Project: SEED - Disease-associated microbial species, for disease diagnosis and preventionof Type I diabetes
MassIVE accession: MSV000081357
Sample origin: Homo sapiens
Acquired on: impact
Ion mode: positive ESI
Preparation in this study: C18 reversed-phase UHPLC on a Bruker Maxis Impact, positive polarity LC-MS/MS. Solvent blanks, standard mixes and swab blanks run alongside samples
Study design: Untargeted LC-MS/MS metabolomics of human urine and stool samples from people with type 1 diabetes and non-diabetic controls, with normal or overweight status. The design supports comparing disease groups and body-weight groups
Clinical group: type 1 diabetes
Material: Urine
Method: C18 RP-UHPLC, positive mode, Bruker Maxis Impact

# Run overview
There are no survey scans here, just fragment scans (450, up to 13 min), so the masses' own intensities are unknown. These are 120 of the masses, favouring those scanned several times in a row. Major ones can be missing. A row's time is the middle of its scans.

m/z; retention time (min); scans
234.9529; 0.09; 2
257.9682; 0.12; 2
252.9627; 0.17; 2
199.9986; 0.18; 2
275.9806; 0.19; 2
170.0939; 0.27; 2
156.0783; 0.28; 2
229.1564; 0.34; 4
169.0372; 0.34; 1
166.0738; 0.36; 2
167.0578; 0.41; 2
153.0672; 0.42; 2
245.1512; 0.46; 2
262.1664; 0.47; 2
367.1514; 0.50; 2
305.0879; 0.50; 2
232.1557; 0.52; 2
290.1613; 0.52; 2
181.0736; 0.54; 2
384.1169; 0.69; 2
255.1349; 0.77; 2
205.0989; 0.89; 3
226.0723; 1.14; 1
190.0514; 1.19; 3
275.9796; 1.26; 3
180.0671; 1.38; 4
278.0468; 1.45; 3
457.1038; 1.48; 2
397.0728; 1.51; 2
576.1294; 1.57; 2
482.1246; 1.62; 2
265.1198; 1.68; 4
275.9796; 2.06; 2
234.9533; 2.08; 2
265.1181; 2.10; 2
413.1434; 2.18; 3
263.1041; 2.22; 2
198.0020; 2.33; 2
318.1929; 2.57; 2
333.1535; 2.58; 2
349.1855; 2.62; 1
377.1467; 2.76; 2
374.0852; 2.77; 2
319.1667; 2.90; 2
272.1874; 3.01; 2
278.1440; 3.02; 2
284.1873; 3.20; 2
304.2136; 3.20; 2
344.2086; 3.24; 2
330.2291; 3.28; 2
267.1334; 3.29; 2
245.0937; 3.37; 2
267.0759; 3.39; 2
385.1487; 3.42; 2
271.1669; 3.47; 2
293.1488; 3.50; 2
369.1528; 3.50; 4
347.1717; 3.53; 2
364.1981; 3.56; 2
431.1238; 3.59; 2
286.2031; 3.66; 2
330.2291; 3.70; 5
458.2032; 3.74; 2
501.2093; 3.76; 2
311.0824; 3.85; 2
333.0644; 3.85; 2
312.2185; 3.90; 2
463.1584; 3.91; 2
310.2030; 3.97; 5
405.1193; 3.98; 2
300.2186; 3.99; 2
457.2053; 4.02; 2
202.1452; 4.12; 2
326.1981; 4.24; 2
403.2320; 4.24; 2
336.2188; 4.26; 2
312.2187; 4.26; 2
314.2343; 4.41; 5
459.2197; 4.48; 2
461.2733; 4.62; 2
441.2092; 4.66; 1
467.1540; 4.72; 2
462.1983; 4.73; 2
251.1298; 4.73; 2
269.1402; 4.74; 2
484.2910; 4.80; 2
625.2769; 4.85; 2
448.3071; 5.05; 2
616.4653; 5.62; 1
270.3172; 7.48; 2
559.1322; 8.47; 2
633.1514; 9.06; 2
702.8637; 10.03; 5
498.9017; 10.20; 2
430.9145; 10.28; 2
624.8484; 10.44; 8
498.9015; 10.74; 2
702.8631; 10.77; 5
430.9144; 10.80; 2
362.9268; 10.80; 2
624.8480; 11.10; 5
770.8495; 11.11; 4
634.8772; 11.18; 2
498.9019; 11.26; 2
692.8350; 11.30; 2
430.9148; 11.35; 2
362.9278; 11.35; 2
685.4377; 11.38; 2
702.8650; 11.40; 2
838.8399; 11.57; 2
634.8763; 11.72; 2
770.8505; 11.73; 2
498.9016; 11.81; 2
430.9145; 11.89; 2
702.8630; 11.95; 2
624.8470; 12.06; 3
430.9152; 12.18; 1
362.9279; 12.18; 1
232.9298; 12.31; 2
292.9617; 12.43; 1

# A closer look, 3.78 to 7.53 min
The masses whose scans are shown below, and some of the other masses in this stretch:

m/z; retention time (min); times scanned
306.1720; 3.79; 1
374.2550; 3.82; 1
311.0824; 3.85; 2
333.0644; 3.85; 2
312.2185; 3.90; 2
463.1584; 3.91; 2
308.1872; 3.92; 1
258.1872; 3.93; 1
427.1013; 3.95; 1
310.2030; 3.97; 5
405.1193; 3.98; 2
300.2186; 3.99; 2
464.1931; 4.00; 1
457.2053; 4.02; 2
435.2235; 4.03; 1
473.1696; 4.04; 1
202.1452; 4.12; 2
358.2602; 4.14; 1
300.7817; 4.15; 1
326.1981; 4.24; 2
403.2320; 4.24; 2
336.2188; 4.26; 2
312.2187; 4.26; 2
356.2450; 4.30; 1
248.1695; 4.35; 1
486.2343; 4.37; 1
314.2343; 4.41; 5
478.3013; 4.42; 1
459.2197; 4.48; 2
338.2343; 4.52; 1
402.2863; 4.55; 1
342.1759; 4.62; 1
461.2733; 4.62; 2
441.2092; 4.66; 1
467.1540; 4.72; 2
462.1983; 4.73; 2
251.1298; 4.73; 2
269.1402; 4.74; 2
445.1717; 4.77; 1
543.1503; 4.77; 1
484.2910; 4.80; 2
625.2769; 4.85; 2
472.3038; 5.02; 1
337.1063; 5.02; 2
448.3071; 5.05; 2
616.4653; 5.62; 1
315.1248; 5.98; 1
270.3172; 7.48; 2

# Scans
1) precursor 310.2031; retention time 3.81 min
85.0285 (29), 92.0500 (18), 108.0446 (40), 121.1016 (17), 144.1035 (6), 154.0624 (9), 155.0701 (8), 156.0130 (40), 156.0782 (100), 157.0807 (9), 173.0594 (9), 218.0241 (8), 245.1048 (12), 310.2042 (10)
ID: Composition C17H28NO4+; not identified further. Estimated probability 0.98. Likely class: Fatty Acyls. This scan alone may not settle the call.
Peaks:
85.0285 C4H5O2+
92.0500 C6H6N+
108.0446 C6H6NO+
121.1016 C9H13+ loss of C8H15NO4
144.1035 C7H14NO2+ loss of C10H14O2
155.0701 C8H11O3+ loss of C9H17NO
310.2042 C17H28NO4+ precursor

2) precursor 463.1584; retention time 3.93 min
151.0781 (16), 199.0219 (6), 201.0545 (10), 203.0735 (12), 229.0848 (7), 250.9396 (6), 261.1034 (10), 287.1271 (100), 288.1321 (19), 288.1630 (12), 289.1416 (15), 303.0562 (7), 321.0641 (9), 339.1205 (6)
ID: Ion formula probably C21H28NaO10+. Estimated probability 0.74.
Peaks:
151.0781 C9H11O2+
199.0219 C6H8NaO6+
203.0735 C12H11O3+
287.1271 C15H20NaO4+ loss of C6H8O6
289.1416 C15H22NaO4+ loss of C6H6O6
321.0641 C15H13O8+
339.1205 C18H20NaO5+ loss of C3H8O5

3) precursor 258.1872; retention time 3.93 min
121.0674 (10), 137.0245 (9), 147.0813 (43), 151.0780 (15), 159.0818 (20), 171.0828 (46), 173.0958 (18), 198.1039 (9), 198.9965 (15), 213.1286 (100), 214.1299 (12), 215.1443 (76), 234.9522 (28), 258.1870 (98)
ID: Composition C17H24NO+; not identified further. Estimated probability 1.00. Likely class: Morphinans.
Peaks:
121.0674 C8H9O+ loss of C9H15N
147.0813 C10H11O+ loss of C7H13N
159.0818 C11H11O+ loss of C6H13N
171.0828 C12H11O+ loss of C5H13N
173.0958 C12H13O+ loss of C5H11N
213.1286 C15H17O+ loss of C2H7N
215.1443 C15H19O+ loss of C2H5N
258.1870 C17H24NO+ precursor

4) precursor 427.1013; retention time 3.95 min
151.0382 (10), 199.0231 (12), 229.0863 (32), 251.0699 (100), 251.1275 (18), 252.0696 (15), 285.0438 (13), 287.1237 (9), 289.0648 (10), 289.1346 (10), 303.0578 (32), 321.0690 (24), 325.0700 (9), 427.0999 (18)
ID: C20H20NaO9+; most likely C20H20O9 as [M+Na]+. No structure assigned. Estimated probability 0.92.
Peaks:
251.0699 C14H12NaO3+ loss of C6H8O6
285.0438 C15H9O6+ loss of C5H11NaO3
427.0999 C20H20NaO9+ precursor
Candidates for C20H20O9 [M+Na]+, with the chance of each:
COc1ccc(C(=O)c2ccccc2)c(OC2OC(C(=O)O)C(O)C(O)C2O)c1 (in silico): 15%
not listed: 85%

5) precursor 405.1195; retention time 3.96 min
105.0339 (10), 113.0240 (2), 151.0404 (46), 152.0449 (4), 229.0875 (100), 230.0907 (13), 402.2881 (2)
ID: Appears at about the same time as scan 4, and together they fit one molecule, C20H20O9, as [M+Na]+ there and [M+H]+ here. The ion is then C20H21O9+.
Peaks:
105.0339 C7H5O+
151.0404 C8H7O3+
229.0875 C14H13O3+ loss of C6H8O6
Candidates for C20H20O9 [M+H]+, with the chance of each:
COc1ccc(C(=O)c2ccccc2)c(OC2OC(C(=O)O)C(O)C(O)C2O)c1 (in silico): 20%
not listed: 80%

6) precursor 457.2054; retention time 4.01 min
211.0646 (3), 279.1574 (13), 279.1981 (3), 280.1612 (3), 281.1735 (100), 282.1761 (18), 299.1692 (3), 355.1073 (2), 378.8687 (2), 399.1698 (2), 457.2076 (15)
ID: C20H34NaO10+; most likely C20H34O10 as [M+Na]+. No structure assigned. Another ion of the same compound would help confirm this. Estimated probability 0.85.
Peaks:
279.1574 C14H24NaO4+ loss of C6H10O6
281.1735 C14H26NaO4+ loss of C6H8O6
457.2076 C20H34NaO10+ precursor

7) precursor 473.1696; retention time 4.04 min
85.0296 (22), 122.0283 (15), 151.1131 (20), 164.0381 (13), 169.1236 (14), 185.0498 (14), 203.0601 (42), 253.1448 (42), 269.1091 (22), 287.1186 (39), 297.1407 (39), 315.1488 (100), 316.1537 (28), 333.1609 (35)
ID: Neutral losses: C6H8O6 to 297.1407. Small ions: 85.0296 C4H5O2+. Formula: undetermined. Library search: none.

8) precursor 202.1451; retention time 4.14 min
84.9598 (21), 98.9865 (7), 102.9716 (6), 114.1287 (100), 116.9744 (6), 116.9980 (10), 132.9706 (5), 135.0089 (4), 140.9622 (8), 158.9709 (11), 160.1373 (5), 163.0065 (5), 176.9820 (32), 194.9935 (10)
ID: [M+H]+ of C10H19NO3, probably N-Acetylaminooctanoic acid, CCCCCCC(NC(C)=O)C(=O)O. Estimated probability 0.72. Likely class: Carboxylic acids and derivatives.
Peaks:
114.1287 C7H16N+ loss of C3H4O3
Candidates for C10H19NO3 [M+H]+, with the chance of each:
N-Acetylaminooctanoic acid, CCCCCCC(NC(C)=O)C(=O)O: 72%
not listed: 28%

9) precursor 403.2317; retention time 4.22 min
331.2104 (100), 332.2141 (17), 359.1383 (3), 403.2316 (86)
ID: C18H36NaO8+; most likely C18H36O8 as [M+Na]+. No structure assigned. Estimated probability 0.85.

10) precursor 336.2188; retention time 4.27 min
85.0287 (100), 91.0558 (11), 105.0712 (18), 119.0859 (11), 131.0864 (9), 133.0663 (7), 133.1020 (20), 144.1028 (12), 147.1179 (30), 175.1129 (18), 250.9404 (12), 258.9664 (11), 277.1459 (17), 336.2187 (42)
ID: C19H30NO4+; most likely C19H29NO4 as [M+H]+. No structure assigned. Estimated probability 0.73. Likely class: Fatty Acyls.
Peaks:
85.0287 C4H5O2+
91.0558 C7H7+
105.0712 C8H9+
119.0859 C9H11+
131.0864 C10H11+
133.0663 C9H9O+
133.1020 C10H13+
144.1028 C7H14NO2+ loss of C12H16O2
147.1179 C11H15+ loss of C8H15NO4
175.1129 C12H15O+ loss of C7H15NO3
277.1459 C16H21O4+ loss of C3H9N
336.2187 C19H30NO4+ precursor

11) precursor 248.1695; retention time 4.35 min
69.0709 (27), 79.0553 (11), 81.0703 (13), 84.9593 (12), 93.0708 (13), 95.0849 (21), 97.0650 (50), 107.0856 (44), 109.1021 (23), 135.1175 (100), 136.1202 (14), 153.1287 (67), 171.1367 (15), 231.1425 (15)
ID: Composition C12H26NO2S+; not identified further. This scan alone may not settle the call. Estimated probability 0.94.
Peaks:
69.0709 C5H9+ loss of C7H17NO2S
79.0553 C6H7+
81.0703 C6H9+
93.0708 C7H9+
95.0849 C7H11+
97.0650 C6H9O+
107.0856 C8H11+
109.1021 C8H13+
135.1175 C10H15+
153.1287 C10H17O+
231.1425 C12H23O2S+ loss of NH3

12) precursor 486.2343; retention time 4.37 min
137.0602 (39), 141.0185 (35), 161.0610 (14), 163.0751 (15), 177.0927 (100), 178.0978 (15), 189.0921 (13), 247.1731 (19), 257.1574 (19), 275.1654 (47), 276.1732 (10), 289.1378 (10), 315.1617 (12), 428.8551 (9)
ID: C23H36NO10+; most likely C23H32O10 as [M+NH4]+. No structure assigned. Estimated probability 0.94.
Peaks:
137.0602 C8H9O2+
141.0185 C6H5O4+
161.0610 C10H9O2+
163.0751 C10H11O2+
177.0927 C11H13O2+
189.0921 C12H13O2+
247.1731 C16H23O2+
257.1574 C17H21O2+
275.1654 C17H23O3+

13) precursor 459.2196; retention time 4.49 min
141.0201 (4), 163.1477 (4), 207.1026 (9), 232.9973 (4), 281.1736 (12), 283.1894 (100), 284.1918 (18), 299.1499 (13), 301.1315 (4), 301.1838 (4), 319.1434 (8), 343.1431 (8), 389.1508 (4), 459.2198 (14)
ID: C20H36NaO10+; most likely C20H36O10 as [M+Na]+. No structure assigned. Estimated probability 0.79.
Peaks:
283.1894 C14H28NaO4+ loss of C6H8O6
301.1315 C14H21O7+
319.1434 C14H23O8+ loss of C6H13NaO2
459.2198 C20H36NaO10+ precursor

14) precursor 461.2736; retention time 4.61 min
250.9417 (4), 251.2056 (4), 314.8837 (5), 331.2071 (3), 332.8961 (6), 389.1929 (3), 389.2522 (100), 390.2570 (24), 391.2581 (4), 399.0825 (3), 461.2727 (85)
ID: C21H42NaO9+; most likely C21H42O9 as [M+Na]+. No structure assigned. Another ion of the same compound would help confirm this. Estimated probability 0.71.

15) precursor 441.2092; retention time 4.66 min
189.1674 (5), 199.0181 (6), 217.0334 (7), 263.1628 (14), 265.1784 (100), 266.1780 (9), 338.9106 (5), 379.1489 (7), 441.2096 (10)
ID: C20H34NaO9+; most likely C20H34O9 as [M+Na]+. No structure assigned. Estimated probability 0.92.
Peaks:
265.1784 C14H26NaO3+ loss of C6H8O6
441.2096 C20H34NaO9+ precursor

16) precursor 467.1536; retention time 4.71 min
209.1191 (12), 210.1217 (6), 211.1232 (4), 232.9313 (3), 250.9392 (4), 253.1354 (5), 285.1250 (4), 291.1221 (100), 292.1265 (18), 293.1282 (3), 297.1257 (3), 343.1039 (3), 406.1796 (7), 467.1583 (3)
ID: C20H28NaO11+; most likely C20H28O11 as [M+Na]+. No structure assigned. Estimated probability 0.89.
Peaks:
209.1191 C12H17O3+
291.1221 C14H20NaO5+ loss of C6H8O6
467.1583 C20H28NaO11+ precursor

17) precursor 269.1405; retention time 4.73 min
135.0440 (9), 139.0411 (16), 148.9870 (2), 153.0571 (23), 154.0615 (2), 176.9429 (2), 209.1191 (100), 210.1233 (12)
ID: Tentatively CCCCCc1oc(CCC(=O)O)c(C(=O)O)c1C (C14H20O5, [M+H]+). Estimated probability 0.62.
Peaks:
135.0440 C8H7O2+ loss of C6H14O3
139.0411 C7H7O3+ loss of C7H14O2
153.0571 C8H9O3+ loss of C6H12O2
209.1191 C12H17O3+ loss of C2H4O2
Candidates for C14H20O5 [M+H]+, with the chance of each:
CCCCCc1oc(CCC(=O)O)c(C(=O)O)c1C: 62%
not listed: 38%

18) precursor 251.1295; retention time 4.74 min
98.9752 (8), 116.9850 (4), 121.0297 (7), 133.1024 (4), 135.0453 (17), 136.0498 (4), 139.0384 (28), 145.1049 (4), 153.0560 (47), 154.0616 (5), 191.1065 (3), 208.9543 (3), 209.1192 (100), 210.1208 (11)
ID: Appears at about the same time as scan 17, and together they fit one molecule, C14H20O5, as [M+H]+ there and [M+H-H2O]+ here. So this ion is probably C14H19O4+.
Peaks:
121.0297 C7H5O2+ loss of C7H14O2
135.0453 C8H7O2+ loss of C6H12O2
139.0384 C7H7O3+ loss of C7H12O
153.0560 C8H9O3+ loss of C6H10O
209.1192 C12H17O3+ loss of C2H2O

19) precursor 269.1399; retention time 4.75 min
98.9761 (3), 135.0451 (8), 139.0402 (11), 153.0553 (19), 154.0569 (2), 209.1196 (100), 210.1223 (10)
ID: Tentatively CCCCCc1oc(CCC(=O)O)c(C(=O)O)c1C (C14H20O5, [M+H]+). Estimated probability 0.62.
Peaks:
135.0451 C8H7O2+ loss of C6H14O3
139.0402 C7H7O3+ loss of C7H14O2
153.0553 C8H9O3+ loss of C6H12O2
209.1196 C12H17O3+ loss of C2H4O2
Candidates for C14H20O5 [M+H]+, with the chance of each:
CCCCCc1oc(CCC(=O)O)c(C(=O)O)c1C: 62%
not listed: 38%

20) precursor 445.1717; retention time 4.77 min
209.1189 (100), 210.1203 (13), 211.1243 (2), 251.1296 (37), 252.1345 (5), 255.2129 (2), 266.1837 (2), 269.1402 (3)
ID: Comes out with scan 16, and the two masses fit one molecule, C20H28O11, as [M+Na]+ there and [M+H]+ here. The ion is then C20H29O11+.
Peaks:
209.1189 C12H17O3+
251.1296 C14H19O4+ loss of C6H10O7
Candidates for C20H28O11 [M+H]+, with the chance of each:
CCCCCc1oc(CCC(=O)OC2OC(C(=O)O)C(O)C(O)C2O)c(C(=O)O)c1C (in silico): 11%
not listed: 89%

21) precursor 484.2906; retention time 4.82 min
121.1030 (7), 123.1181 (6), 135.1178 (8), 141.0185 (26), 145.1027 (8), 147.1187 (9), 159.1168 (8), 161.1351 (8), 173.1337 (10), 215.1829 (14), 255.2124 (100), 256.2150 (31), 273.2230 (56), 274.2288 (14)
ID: Likely Androsterone glucuronide, CC12CCC3C(CCC4CC(OC5OC(C(=O)O)C(O)C(O)C5O)CCC43C)C1CCC2=O or a close isomer (C25H38O8, [M+NH4]+). Estimated probability 0.73. Likely class: Steroids and steroid derivatives.
Peaks:
121.1030 C9H13+
123.1181 C9H15+
135.1178 C10H15+
141.0185 C6H5O4+
145.1027 C11H13+
147.1187 C11H15+
159.1168 C12H15+
161.1351 C12H17+
173.1337 C13H17+
215.1829 C16H23+
255.2124 C19H27+
273.2230 C19H29O+

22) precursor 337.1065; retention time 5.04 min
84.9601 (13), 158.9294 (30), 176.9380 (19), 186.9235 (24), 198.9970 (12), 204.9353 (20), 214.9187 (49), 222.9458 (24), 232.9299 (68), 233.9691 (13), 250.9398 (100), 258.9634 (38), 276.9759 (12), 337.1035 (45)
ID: Ion formula probably C18H18NaO5+. Another ion of the same compound would help confirm this. Some main peaks are unassigned, so the spectrum may be mixed.

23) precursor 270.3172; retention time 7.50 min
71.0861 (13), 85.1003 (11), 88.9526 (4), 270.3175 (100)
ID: Composition C18H40N+; not identified further. Estimated probability 1.00. Likely class: Organonitrogen compounds.
Peaks:
71.0861 C5H11+ loss of C13H29N
85.1003 C6H13+ loss of C12H27N
270.3175 C18H40N+ precursor

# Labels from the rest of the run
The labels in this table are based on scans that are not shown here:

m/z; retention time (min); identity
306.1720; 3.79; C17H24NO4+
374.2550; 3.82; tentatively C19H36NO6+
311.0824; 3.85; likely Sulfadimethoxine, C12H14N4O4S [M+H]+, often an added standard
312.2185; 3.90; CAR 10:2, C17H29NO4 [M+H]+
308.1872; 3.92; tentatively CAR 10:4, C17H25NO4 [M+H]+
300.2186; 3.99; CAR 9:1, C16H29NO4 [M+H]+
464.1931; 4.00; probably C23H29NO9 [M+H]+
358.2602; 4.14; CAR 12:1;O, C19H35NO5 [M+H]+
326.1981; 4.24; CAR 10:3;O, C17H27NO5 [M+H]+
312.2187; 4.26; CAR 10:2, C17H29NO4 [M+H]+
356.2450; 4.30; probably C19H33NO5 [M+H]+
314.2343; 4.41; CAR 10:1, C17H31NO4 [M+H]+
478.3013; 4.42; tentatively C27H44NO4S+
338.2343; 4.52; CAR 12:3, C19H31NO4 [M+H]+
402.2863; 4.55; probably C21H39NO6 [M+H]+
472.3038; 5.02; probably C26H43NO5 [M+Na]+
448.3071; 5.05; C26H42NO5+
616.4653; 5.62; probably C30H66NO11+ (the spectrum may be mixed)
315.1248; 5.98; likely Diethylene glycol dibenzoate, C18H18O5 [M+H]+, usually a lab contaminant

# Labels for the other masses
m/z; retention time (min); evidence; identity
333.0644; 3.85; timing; probably [M+Na]+ of the molecule that gives 311.0824 (likely Sulfadimethoxine), often an added standard
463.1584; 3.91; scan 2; tentatively C21H28NaO10+
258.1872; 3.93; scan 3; C17H24NO+
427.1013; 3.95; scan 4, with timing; probably [M+Na]+ of the molecule that gives 405.1193 (C20H20O9)
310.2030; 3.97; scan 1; probably C17H28NO4+
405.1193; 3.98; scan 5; probably C20H20O9 [M+H]+
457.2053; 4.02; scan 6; probably C20H34O10 [M+Na]+
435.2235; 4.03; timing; probably [M+H]+ of the molecule that gives 457.2053 (C20H34O10)
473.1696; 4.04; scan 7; unassigned
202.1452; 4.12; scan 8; likely N-Acetylaminooctanoic acid, C10H19NO3 [M+H]+
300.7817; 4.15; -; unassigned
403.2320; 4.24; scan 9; probably C18H36O8 [M+Na]+
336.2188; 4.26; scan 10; probably C19H29NO4 [M+H]+
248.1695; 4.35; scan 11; probably C12H26NO2S+
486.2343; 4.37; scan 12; probably C23H32O10 [M+NH4]+
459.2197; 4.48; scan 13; probably C20H36O10 [M+Na]+
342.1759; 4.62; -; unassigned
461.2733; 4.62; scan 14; probably C21H42O9 [M+Na]+
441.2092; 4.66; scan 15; probably C20H34O9 [M+Na]+
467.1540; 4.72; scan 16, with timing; probably [M+Na]+ of the molecule that gives 445.1717 (C20H28O11)
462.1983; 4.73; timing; probably [M+NH4]+ of the molecule that gives 445.1717 (C20H28O11)
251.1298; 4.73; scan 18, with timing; probably [M+H-H2O]+ of the molecule that gives 269.1402 (tentatively CCCCCc1oc(CCC(=O)O)c(C(=O)O)c1C)
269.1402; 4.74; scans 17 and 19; tentatively CCCCCc1oc(CCC(=O)O)c(C(=O)O)c1C, C14H20O5 [M+H]+
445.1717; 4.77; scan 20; probably C20H28O11 [M+H]+
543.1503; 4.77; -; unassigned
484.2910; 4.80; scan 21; likely Androsterone glucuronide or an isomer, C25H38O8 [M+NH4]+
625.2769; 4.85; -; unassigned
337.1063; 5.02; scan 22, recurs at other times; tentatively C18H18NaO5+ (the spectrum may be mixed) (perhaps background, or a peak's tail)
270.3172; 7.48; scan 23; C18H40N+

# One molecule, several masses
- At 3.85 min, 2 masses probably come from one molecule, likely Sulfadimethoxine (C12H14N4O4S), often an added standard: 311.0824 [M+H]+ and 333.0644 [M+Na]+.
- At 3.98 min, 2 masses probably come from one molecule, C20H20O9: 405.1193 [M+H]+ and 427.1013 [M+Na]+.
- At 4.02 min, 2 masses probably come from one molecule, C20H34O10: 457.2053 [M+Na]+ and 435.2235 [M+H]+.
- At 4.74 min, 2 masses probably come from one molecule, tentatively CCCCCc1oc(CCC(=O)O)c(C(=O)O)c1C (C14H20O5): 269.1402 [M+H]+ and 251.1298 [M+H-H2O]+.
- At 4.77 min, 3 masses probably come from one molecule, C20H28O11: 445.1717 [M+H]+, 467.1540 [M+Na]+ and 462.1983 [M+NH4]+.